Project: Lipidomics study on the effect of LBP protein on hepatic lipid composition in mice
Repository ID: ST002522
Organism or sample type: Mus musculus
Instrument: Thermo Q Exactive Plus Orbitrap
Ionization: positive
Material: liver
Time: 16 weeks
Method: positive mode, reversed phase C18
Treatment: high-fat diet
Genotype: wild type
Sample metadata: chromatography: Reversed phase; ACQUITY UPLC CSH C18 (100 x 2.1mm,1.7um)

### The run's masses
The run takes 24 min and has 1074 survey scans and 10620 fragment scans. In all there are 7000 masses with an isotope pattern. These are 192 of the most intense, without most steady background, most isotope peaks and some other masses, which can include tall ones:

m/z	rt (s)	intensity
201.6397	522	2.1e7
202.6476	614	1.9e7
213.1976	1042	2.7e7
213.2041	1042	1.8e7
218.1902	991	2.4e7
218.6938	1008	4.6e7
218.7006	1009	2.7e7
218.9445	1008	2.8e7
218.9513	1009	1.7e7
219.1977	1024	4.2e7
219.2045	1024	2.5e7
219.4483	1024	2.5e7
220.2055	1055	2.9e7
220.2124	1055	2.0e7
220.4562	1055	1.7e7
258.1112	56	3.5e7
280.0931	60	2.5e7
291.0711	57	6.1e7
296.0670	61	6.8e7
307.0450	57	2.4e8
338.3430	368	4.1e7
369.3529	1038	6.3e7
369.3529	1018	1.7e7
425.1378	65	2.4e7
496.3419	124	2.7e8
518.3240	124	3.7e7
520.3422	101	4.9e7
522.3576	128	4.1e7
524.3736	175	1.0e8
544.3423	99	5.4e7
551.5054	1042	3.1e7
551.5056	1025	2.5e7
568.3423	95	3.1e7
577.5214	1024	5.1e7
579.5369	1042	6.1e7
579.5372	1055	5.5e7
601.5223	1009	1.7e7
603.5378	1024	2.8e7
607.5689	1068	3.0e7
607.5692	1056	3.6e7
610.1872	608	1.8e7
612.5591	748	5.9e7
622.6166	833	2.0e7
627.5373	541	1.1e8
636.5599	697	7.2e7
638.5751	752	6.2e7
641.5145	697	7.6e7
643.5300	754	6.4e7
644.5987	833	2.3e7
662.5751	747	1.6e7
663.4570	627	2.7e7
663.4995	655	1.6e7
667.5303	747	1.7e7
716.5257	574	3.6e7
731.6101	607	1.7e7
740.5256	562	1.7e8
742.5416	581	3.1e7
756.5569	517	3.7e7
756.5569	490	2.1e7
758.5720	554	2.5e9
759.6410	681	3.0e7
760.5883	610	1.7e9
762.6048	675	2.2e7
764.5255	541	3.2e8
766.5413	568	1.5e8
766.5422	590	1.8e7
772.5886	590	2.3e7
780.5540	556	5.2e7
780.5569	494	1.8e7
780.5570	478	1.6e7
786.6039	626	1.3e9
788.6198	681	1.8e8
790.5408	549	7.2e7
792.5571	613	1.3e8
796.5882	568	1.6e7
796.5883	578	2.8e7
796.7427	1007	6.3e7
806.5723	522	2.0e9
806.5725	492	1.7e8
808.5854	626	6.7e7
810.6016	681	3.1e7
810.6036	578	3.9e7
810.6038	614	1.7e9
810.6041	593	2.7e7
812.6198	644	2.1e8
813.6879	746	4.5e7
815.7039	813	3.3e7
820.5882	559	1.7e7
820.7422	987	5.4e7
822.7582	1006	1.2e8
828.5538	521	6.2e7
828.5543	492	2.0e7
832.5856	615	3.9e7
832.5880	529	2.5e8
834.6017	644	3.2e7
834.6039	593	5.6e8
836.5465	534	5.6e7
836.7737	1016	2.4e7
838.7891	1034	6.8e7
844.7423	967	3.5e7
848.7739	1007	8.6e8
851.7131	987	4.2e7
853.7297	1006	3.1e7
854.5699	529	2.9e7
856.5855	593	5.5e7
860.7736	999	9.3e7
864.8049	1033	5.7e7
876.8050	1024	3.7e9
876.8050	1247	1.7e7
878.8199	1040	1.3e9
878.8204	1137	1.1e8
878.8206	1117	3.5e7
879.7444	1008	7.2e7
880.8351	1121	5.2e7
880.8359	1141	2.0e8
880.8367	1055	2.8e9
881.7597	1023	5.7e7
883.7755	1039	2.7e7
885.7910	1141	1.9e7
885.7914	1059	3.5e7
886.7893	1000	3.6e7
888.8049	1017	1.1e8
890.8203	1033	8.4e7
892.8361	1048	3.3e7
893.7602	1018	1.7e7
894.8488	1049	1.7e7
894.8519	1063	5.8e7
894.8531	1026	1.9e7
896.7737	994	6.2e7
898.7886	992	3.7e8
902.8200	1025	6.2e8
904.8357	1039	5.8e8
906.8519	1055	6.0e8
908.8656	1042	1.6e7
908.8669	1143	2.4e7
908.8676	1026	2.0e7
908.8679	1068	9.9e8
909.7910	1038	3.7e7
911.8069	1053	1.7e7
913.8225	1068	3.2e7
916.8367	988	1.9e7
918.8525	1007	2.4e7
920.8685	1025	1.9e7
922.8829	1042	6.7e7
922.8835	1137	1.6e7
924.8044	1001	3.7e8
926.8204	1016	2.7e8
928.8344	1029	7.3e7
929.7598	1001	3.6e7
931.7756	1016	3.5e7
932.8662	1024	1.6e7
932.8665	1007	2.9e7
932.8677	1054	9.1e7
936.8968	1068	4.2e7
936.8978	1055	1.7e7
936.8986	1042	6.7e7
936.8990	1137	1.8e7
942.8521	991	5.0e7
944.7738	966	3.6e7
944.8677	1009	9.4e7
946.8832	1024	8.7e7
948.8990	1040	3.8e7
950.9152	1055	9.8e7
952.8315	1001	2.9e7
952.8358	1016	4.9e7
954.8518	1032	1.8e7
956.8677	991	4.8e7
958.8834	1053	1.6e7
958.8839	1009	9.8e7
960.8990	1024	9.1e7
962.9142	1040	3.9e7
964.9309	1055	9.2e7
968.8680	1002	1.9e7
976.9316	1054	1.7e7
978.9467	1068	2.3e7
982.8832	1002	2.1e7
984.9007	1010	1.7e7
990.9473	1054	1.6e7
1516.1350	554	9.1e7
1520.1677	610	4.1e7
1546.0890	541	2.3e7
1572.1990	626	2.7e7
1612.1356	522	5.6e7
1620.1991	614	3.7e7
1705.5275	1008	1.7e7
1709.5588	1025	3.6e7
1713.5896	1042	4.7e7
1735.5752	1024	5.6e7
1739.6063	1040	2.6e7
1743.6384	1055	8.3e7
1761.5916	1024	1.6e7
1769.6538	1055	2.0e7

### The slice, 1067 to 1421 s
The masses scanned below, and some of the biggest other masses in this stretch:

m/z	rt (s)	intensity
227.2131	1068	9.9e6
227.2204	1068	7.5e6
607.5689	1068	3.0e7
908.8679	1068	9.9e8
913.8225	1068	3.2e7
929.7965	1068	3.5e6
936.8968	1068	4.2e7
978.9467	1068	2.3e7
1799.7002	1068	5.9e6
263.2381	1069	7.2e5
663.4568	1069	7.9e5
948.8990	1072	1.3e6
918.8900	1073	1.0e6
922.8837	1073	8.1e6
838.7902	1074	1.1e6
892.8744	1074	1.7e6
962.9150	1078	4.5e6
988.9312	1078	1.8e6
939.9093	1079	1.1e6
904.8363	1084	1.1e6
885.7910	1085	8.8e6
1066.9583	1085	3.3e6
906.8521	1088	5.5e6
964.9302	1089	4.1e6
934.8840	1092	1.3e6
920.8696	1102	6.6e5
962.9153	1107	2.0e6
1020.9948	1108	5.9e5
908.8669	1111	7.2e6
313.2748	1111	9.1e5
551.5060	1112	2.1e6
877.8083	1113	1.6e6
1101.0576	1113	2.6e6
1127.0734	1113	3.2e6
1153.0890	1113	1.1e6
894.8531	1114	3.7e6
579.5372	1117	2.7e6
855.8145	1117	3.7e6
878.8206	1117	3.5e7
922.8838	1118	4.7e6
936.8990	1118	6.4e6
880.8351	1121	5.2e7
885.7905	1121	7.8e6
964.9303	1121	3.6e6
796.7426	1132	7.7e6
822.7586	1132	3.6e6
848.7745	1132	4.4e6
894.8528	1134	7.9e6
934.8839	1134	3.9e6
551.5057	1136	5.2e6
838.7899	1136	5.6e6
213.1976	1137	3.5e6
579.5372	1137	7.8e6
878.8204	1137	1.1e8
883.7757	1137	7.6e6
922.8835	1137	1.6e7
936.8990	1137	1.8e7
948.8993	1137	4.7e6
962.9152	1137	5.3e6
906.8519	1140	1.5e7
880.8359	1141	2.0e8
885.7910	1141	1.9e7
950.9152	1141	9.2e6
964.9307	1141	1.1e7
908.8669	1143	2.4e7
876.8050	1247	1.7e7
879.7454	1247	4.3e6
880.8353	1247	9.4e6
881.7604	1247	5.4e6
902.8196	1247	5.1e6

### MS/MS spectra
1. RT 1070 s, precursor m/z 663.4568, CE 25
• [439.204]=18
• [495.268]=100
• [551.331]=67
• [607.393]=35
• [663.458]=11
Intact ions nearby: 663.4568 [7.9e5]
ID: Best ion formula, uncertain: C42H64O4P+. Another ion of the same compound would help confirm this.

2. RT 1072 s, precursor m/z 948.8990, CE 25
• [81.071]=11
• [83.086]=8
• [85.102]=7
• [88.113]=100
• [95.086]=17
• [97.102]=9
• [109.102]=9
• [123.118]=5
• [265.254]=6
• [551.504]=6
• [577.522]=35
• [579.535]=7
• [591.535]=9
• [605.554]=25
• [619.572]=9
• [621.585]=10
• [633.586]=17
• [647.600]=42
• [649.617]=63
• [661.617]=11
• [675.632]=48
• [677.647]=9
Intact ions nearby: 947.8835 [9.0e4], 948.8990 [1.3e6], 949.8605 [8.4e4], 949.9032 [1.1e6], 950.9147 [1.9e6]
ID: Composition C60H118NO6+; not identified further. Estimated probability 0.99. Class: Glycerolipids.
Annotated peaks: m/z 81.071 C6H9+; m/z 83.086 C6H11+; m/z 85.102 C6H13+; m/z 95.086 C7H11+; m/z 97.102 C7H13+; m/z 109.102 C8H13+; m/z 123.118 C9H15+; m/z 265.254 C18H33O+; m/z 605.554 C39H73O4+; m/z 619.572 C40H75O4+; m/z 621.585 C40H77O4+; m/z 633.586 C41H77O4+; m/z 647.600 C42H79O4+; m/z 649.617 C42H81O4+; m/z 661.617 C43H81O4+; m/z 675.632 C44H83O4+

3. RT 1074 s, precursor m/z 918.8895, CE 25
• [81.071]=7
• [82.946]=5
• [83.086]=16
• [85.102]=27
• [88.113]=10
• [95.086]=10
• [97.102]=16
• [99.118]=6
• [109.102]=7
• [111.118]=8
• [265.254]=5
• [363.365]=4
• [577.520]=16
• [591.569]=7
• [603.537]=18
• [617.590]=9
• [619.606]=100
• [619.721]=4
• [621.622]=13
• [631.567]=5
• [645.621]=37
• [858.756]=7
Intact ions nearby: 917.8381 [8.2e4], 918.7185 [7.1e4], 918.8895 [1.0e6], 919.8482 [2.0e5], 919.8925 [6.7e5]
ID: Composition C59H116NO5+; not identified further. Estimated probability 0.94. Class: Glycerolipids.
Annotated peaks: m/z 81.071 C6H9+; m/z 83.086 C6H11+; m/z 85.102 C6H13+; m/z 95.086 C7H11+; m/z 97.102 C7H13+; m/z 99.118 C7H15+; m/z 109.102 C8H13+; m/z 111.118 C8H15+; m/z 265.254 C18H33O+; m/z 363.365 C25H47O+; m/z 617.590 C41H77O3+; m/z 619.606 C41H79O3+; m/z 621.622 C41H81O3+; m/z 645.621 C43H81O3+

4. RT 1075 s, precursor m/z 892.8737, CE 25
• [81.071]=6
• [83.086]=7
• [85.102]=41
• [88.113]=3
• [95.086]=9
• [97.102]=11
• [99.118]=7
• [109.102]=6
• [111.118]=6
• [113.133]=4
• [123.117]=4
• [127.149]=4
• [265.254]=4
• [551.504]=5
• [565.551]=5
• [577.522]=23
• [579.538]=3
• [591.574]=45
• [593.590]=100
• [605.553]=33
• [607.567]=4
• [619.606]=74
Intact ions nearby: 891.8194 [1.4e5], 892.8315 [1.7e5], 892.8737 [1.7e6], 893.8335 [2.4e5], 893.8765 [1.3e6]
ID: Best ion formula, uncertain: C57H114NO5+.
Annotated peaks: m/z 81.071 C6H9+; m/z 83.086 C6H11+; m/z 85.102 C6H13+; m/z 95.086 C7H11+; m/z 97.102 C7H13+; m/z 99.118 C7H15+; m/z 109.102 C8H13+; m/z 111.118 C8H15+; m/z 123.117 C9H15+; m/z 593.590 C39H77O3+; m/z 619.606 C41H79O3+

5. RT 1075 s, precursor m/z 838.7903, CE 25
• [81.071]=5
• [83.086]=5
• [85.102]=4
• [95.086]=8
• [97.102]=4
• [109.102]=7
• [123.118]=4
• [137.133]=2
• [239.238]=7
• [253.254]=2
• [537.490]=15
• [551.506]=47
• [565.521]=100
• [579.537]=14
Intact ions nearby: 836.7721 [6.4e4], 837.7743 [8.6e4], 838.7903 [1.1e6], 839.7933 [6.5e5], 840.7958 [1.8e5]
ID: Level 3: TG 49:0 | C52H100O6 | [M+NH4]+. Only the total of carbons and double bonds is known.
Annotated peaks: m/z 81.071 C6H9+; m/z 83.086 C6H11+; m/z 85.102 C6H13+; m/z 95.086 C7H11+; m/z 97.102 C7H13+; m/z 109.102 C8H13+

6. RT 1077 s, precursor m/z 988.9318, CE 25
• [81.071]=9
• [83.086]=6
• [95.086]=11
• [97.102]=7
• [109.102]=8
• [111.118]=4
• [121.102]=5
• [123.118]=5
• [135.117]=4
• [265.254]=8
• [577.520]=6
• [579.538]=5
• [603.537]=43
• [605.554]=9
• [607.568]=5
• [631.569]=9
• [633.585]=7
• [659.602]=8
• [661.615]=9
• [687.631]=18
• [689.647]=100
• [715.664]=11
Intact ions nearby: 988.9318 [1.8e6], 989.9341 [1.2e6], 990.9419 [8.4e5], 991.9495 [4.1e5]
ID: Level 3: TG 60:2 | C63H118O6 | [M+NH4]+. Sum composition; the individual chains are not resolved.
Annotated peaks: m/z 81.071 C6H9+; m/z 83.086 C6H11+; m/z 95.086 C7H11+; m/z 97.102 C7H13+; m/z 109.102 C8H13+; m/z 121.102 C9H13+; m/z 123.118 C9H15+; m/z 579.538 C37H71O4+; m/z 605.554 C39H73O4+; m/z 633.585 C41H77O4+; m/z 659.602 C43H79O4+; m/z 689.647 C45H85O4+; m/z 715.664 C47H87O4+

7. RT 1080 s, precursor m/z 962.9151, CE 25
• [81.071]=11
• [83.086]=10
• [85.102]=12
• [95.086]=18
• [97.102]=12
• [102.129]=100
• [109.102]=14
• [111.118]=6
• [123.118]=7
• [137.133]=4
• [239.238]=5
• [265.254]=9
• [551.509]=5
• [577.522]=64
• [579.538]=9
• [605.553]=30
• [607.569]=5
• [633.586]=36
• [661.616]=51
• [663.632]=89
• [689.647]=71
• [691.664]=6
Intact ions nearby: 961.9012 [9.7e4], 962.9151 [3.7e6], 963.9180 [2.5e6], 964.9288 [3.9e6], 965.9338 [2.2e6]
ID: Composition C61H120NO6+; not identified further. Estimated probability 0.99. Class: Glycerolipids.
Annotated peaks: m/z 81.071 C6H9+; m/z 83.086 C6H11+; m/z 85.102 C6H13+; m/z 95.086 C7H11+; m/z 97.102 C7H13+; m/z 109.102 C8H13+; m/z 111.118 C8H15+; m/z 123.118 C9H15+; m/z 137.133 C10H17+; m/z 239.238 C16H31O+; m/z 551.509 C35H67O4+; m/z 577.522 C37H69O4+; m/z 579.538 C37H71O4+; m/z 605.553 C39H73O4+; m/z 633.586 C41H77O4+; m/z 663.632 C43H83O4+; m/z 691.664 C45H87O4+

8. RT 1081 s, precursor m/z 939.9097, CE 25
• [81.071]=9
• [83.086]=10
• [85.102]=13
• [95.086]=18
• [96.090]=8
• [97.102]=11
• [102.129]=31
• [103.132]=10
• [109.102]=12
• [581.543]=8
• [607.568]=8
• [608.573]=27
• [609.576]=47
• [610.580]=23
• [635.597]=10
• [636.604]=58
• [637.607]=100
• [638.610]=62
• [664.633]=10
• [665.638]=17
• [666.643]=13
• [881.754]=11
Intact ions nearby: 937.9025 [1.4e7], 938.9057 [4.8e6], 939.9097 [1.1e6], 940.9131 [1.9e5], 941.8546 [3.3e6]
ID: Composition C58H119N2O6+; not identified further. Another ion of the same compound would help confirm this. Estimated probability 0.97.
Annotated peaks: m/z 81.071 C6H9+; m/z 83.086 C6H11+; m/z 85.102 C6H13+; m/z 95.086 C7H11+; m/z 97.102 C7H13+; m/z 102.129 C6H16N+; m/z 109.102 C8H13+; m/z 666.643 C42H84NO4+

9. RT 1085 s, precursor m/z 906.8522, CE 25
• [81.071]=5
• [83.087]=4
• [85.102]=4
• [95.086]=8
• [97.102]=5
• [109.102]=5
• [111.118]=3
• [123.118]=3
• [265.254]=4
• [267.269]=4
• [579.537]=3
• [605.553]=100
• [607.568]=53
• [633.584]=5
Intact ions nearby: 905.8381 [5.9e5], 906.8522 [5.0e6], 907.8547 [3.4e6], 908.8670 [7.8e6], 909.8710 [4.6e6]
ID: Lipid: TG 54:1 (C57H108O6, [M+NH4]+). Only the total of carbons and double bonds is known.
Annotated peaks: m/z 81.071 C6H9+; m/z 83.087 C6H11+; m/z 95.086 C7H11+; m/z 97.102 C7H13+; m/z 109.102 C8H13+

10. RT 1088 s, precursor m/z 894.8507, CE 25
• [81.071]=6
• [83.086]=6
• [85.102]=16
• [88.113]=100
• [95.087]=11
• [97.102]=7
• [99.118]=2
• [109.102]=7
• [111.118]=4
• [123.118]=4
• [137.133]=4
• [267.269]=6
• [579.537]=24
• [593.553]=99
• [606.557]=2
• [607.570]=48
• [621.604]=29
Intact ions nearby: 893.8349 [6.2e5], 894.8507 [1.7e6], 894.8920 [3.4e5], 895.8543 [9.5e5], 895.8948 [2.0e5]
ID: Composition C56H112NO6+; not identified further. Estimated probability 0.99. Class: Glycerolipids.
Annotated peaks: m/z 81.071 C6H9+; m/z 83.086 C6H11+; m/z 85.102 C6H13+; m/z 95.087 C7H11+; m/z 97.102 C7H13+; m/z 109.102 C8H13+; m/z 123.118 C9H15+; m/z 137.133 C10H17+; m/z 579.537 C37H71O4+; m/z 607.570 C39H75O4+

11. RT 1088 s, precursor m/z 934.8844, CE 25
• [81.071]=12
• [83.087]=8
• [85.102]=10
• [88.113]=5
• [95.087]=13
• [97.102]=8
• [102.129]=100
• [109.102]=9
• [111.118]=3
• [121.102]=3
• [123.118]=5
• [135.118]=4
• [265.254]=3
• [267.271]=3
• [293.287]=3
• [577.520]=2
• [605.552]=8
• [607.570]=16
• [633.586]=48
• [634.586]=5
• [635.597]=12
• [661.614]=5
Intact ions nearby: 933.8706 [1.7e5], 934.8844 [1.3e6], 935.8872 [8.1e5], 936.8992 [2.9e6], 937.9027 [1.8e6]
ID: Composition C59H116NO6+; not identified further. Estimated probability 0.98.
Annotated peaks: m/z 81.071 C6H9+; m/z 83.087 C6H11+; m/z 85.102 C6H13+; m/z 95.087 C7H11+; m/z 97.102 C7H13+; m/z 109.102 C8H13+; m/z 123.118 C9H15+; m/z 135.118 C10H15+; m/z 607.570 C39H75O4+; m/z 633.586 C41H77O4+

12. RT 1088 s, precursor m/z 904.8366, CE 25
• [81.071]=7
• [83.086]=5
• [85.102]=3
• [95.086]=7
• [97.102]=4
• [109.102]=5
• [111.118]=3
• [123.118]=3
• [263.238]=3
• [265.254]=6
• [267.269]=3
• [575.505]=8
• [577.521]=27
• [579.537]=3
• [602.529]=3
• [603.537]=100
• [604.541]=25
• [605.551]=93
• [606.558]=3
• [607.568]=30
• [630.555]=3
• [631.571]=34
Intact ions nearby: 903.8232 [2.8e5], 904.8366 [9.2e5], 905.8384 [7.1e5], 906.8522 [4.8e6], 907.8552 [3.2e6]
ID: triacylglycerol; TG 54:2; C57H106O6; [M+NH4]+. Sum composition; the individual chains are not resolved.
Annotated peaks: m/z 81.071 C6H9+; m/z 83.086 C6H11+; m/z 95.086 C7H11+; m/z 97.102 C7H13+; m/z 109.102 C8H13+; m/z 265.254 C18H33O+; m/z 631.571 C41H75O4+

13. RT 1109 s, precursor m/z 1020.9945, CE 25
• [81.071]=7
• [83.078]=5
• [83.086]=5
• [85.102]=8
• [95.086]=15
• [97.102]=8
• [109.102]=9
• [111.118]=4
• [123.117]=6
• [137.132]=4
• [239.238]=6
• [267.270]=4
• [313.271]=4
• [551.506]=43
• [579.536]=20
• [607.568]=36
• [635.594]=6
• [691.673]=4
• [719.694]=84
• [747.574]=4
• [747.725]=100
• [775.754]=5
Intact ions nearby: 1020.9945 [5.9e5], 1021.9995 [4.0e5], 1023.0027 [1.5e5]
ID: [M+NH4]+ of TG 62:0, C65H126O6 (rule-based lipid annotation). Only the total of carbons and double bonds is known.
Annotated peaks: m/z 81.071 C6H9+; m/z 83.086 C6H11+; m/z 85.102 C6H13+; m/z 95.086 C7H11+; m/z 97.102 C7H13+; m/z 109.102 C8H13+; m/z 123.117 C9H15+

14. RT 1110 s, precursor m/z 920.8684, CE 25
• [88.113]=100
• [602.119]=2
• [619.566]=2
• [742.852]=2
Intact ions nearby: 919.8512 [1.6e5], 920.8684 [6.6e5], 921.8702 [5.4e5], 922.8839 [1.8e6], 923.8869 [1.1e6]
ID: Best ion formula, uncertain: C58H114NO6+. Estimated probability 0.82.

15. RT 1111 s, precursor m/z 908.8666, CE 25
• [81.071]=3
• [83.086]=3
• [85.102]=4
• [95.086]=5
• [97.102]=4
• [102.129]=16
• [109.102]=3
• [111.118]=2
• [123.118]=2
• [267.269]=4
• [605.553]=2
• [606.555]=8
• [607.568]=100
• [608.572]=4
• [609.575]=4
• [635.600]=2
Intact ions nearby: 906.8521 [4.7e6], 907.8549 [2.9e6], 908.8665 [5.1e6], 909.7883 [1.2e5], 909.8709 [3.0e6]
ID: Composition C57H114NO6+; not identified further.

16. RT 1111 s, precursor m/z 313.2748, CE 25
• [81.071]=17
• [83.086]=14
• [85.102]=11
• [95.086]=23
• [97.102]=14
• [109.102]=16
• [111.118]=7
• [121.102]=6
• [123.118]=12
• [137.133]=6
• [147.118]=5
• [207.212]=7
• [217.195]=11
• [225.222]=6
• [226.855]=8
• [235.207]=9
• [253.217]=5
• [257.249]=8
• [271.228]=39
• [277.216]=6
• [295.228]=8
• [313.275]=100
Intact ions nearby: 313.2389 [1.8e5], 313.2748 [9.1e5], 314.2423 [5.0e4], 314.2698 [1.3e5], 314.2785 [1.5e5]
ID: Composition C19H37O3+; not identified further. Possibly formed in the source. Estimated probability 0.99.
Annotated peaks: m/z 81.071 C6H9+; m/z 83.086 C6H11+; m/z 85.102 C6H13+; m/z 95.086 C7H11+; m/z 97.102 C7H13+; m/z 109.102 C8H13+; m/z 111.118 C8H15+; m/z 121.102 C9H13+; m/z 123.118 C9H15+; m/z 137.133 C10H17+; m/z 147.118 C11H15+; m/z 207.212 C15H27+; m/z 225.222 C15H29O+; m/z 235.207 C16H27O+; m/z 257.249 C16H33O2+; m/z 313.275 C19H37O3+ (precursor)

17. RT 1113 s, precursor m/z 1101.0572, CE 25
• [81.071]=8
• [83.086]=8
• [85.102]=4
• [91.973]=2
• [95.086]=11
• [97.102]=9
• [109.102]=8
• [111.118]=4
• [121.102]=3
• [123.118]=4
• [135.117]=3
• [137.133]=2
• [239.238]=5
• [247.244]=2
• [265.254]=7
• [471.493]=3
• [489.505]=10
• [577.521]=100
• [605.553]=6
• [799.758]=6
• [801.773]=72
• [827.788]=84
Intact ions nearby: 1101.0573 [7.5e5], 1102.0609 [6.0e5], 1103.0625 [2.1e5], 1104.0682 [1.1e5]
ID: Composition C71H138NO6+; not identified further.

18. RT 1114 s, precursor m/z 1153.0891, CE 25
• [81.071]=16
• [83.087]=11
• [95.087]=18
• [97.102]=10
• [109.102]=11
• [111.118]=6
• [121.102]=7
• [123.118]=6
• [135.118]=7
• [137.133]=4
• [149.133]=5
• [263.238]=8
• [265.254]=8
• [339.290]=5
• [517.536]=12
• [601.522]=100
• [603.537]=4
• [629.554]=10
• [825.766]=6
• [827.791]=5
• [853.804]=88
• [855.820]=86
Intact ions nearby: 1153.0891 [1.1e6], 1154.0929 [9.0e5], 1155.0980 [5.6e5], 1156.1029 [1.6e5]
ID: Best ion formula, uncertain: C75H142NO6+.

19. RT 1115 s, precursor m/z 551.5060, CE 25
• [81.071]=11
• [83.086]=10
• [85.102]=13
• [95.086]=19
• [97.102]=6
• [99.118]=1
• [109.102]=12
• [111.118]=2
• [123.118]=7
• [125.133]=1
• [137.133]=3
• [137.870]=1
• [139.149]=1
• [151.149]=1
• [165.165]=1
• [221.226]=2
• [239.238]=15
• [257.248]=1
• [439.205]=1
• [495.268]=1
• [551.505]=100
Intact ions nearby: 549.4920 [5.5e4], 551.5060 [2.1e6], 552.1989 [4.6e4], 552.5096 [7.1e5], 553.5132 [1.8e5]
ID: Composition C35H67O4+; not identified further. Estimated probability 1.00. Class: Glycerolipids.
Annotated peaks: m/z 81.071 C6H9+; m/z 83.086 C6H11+; m/z 85.102 C6H13+; m/z 95.086 C7H11+; m/z 97.102 C7H13+; m/z 99.118 C7H15+; m/z 109.102 C8H13+; m/z 111.118 C8H15+; m/z 123.118 C9H15+; m/z 125.133 C9H17+; m/z 137.133 C10H17+; m/z 151.149 C11H19+; m/z 165.165 C12H21+; m/z 551.505 C35H67O4+ (precursor)

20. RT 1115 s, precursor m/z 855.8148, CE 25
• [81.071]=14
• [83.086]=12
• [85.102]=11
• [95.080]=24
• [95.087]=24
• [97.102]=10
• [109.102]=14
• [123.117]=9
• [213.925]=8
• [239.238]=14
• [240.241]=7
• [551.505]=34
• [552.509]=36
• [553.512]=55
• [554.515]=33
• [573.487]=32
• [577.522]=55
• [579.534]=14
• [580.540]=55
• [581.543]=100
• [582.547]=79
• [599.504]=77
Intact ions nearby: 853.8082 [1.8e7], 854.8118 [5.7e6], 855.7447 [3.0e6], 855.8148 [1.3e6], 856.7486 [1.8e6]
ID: Composition C52H107N2O6+; not identified further. Another ion of the same compound would help confirm this. The spectrum may be mixed.

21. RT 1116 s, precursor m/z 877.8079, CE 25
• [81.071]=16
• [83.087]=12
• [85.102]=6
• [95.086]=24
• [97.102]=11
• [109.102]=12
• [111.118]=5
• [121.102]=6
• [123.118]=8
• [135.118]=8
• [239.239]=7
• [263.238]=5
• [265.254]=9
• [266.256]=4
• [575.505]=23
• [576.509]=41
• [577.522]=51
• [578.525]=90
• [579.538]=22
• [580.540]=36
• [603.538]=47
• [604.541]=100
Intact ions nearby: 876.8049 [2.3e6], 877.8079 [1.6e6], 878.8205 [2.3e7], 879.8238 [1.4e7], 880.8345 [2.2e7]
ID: Composition C55H106NO6+; not identified further. What was isolated is the M+1 isotope of that ion.

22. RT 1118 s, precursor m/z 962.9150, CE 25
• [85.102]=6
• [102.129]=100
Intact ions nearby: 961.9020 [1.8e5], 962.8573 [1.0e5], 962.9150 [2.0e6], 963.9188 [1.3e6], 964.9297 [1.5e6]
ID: Best ion formula, uncertain: C61H120NO6+. Estimated probability 0.85.
Annotated peaks: m/z 85.102 C6H13+

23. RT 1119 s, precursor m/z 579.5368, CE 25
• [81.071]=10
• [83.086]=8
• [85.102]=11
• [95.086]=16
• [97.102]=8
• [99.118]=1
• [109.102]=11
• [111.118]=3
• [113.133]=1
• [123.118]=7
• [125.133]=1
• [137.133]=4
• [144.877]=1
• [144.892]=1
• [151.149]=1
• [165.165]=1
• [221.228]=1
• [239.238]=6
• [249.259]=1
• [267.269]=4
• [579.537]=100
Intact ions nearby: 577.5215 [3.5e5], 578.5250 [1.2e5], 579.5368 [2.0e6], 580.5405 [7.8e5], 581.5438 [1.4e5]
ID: This mass peaks at the same time as that of scan 10, whose fragments include this mass, so it may be a piece broken off in the ion source. From this scan alone: C37H71O4+; most likely C37H72O5 as [M+H-H2O]+. No structure assigned. Estimated probability 0.87. Class: Glycerolipids.
Annotated peaks: m/z 81.071 C6H9+; m/z 83.086 C6H11+; m/z 85.102 C6H13+; m/z 95.086 C7H11+; m/z 97.102 C7H13+; m/z 99.118 C7H15+; m/z 109.102 C8H13+; m/z 111.118 C8H15+; m/z 113.133 C8H17+; m/z 123.118 C9H15+; m/z 125.133 C9H17+; m/z 137.133 C10H17+; m/z 151.149 C11H19+; m/z 165.165 C12H21+; m/z 221.228 C16H29+; m/z 239.238 C16H31O+; m/z 249.259 C18H33+; m/z 579.537 C37H71O4+ (precursor)

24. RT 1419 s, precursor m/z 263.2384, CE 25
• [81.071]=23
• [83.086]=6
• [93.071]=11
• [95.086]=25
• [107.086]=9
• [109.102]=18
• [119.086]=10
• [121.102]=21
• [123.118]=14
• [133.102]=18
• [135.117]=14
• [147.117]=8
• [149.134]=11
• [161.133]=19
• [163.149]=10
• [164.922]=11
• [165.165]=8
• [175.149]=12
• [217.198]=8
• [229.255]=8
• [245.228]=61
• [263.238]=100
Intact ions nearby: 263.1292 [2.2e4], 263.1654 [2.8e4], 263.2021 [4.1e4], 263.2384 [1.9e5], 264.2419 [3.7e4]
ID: Composition C18H31O+; not identified further. Estimated probability 1.00. Class: Fatty Acyls.
Annotated peaks: m/z 81.071 C6H9+; m/z 83.086 C6H11+; m/z 93.071 C7H9+; m/z 95.086 C7H11+; m/z 107.086 C8H11+; m/z 109.102 C8H13+; m/z 119.086 C9H11+; m/z 121.102 C9H13+; m/z 123.118 C9H15+; m/z 133.102 C10H13+; m/z 135.117 C10H15+; m/z 147.117 C11H15+; m/z 149.134 C11H17+; m/z 161.133 C12H17+; m/z 163.149 C12H19+; m/z 165.165 C12H21+; m/z 175.149 C13H19+; m/z 217.198 C16H25+; m/z 245.228 C18H29+; m/z 263.238 C18H31O+ (precursor)

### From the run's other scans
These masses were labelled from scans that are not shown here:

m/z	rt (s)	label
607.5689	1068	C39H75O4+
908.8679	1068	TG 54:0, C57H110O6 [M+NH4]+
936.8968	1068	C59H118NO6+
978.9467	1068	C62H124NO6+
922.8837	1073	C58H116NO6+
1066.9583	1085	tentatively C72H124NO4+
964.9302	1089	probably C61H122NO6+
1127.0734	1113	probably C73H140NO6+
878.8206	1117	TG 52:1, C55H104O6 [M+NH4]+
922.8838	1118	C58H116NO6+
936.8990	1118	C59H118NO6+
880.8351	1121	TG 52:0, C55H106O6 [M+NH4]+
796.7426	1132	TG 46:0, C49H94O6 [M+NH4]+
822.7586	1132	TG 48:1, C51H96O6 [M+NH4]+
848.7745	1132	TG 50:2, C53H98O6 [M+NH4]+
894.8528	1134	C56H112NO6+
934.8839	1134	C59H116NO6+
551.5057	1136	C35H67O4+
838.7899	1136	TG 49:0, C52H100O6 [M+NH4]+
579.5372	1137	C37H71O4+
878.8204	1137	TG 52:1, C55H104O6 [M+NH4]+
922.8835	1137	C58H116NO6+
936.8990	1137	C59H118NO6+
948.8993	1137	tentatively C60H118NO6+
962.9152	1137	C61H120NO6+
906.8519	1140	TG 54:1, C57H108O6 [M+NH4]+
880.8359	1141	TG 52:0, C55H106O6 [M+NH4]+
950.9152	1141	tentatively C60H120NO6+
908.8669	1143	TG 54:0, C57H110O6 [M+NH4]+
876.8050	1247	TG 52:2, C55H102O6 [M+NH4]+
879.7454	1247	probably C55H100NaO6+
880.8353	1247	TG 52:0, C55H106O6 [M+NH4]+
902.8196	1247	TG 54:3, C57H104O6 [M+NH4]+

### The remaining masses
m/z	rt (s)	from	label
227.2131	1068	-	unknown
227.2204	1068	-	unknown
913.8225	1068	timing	probably [M+Na]+ of the molecule that gives 908.8679 (TG 54:0)
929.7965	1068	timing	probably [M+K]+ of the molecule that gives 908.8679 (TG 54:0)
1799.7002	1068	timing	probably [2M+NH4]+ of the molecule that gives 908.8679 (TG 54:0)
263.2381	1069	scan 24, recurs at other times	C18H31O+ (perhaps background, or a peak's tail)
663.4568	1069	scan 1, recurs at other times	tentatively C42H64O4P+ (perhaps background, or a peak's tail)
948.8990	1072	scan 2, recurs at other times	C60H118NO6+ (perhaps background, or a peak's tail)
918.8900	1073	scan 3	C59H116NO5+
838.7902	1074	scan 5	TG 49:0, C52H100O6 [M+NH4]+
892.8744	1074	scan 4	tentatively C57H114NO5+
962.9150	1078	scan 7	C61H120NO6+
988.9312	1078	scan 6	TG 60:2, C63H118O6 [M+NH4]+
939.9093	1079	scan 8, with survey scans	probably an isotope peak of 936.8992, and not the ion that its scan alone suggests
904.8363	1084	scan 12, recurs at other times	TG 54:2, C57H106O6 [M+NH4]+ (perhaps background, or a peak's tail)
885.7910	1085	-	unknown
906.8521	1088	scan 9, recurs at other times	TG 54:1, C57H108O6 [M+NH4]+ (perhaps background, or a peak's tail)
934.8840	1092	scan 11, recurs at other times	C59H116NO6+ (perhaps background, or a peak's tail)
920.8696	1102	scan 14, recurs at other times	tentatively C58H114NO6+ (perhaps background, or a peak's tail)
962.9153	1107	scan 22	tentatively C61H120NO6+
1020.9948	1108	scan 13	TG 62:0, C65H126O6 [M+NH4]+
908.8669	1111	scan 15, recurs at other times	probably C57H114NO6+ (perhaps background, or a peak's tail)
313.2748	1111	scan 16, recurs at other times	C19H37O3+ (perhaps background, or a peak's tail)
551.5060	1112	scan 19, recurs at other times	C35H67O4+ (perhaps background, or a peak's tail)
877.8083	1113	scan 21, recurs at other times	perhaps an isotope peak of C55H106NO6+ (perhaps background, or a peak's tail)
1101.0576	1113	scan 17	probably C71H138NO6+
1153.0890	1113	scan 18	tentatively C75H142NO6+
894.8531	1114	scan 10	C56H112NO6+
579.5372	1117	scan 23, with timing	C37H71O4+, probably an in-source fragment of the molecule that gives 894.8531 (C56H112NO6+)
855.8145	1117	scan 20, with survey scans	probably an isotope peak of 852.8047, and not the ion that its scan alone suggests
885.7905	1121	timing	probably [M+Na]+ of the molecule that gives 880.8351 (TG 52:0)
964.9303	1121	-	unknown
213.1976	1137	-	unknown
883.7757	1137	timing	probably [M+Na]+ of the molecule that gives 878.8204 (TG 52:1)
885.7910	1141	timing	probably [M+Na]+ of the molecule that gives 880.8359 (TG 52:0)
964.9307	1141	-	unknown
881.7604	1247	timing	probably [M+Na]+ of the molecule that gives 876.8050 (TG 52:2)

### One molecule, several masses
- At 1068 s, 4 masses probably come from one molecule, TG 54:0 (C57H110O6): 908.8679 [M+NH4]+, 913.8225 [M+Na]+, 929.7965 [M+K]+ and 1799.7002 [2M+NH4]+.
- At 1121 s, 2 masses probably come from one molecule, TG 52:0 (C55H106O6): 880.8351 [M+NH4]+ and 885.7905 [M+Na]+.
- At 1137 s, 2 masses probably come from one molecule, TG 52:1 (C55H104O6): 878.8204 [M+NH4]+ and 883.7757 [M+Na]+.
- At 1141 s, 2 masses probably come from one molecule, TG 52:0 (C55H106O6): 880.8359 [M+NH4]+ and 885.7910 [M+Na]+.
- At 1247 s, 2 masses probably come from one molecule, TG 52:2 (C55H102O6): 876.8050 [M+NH4]+ and 881.7604 [M+Na]+.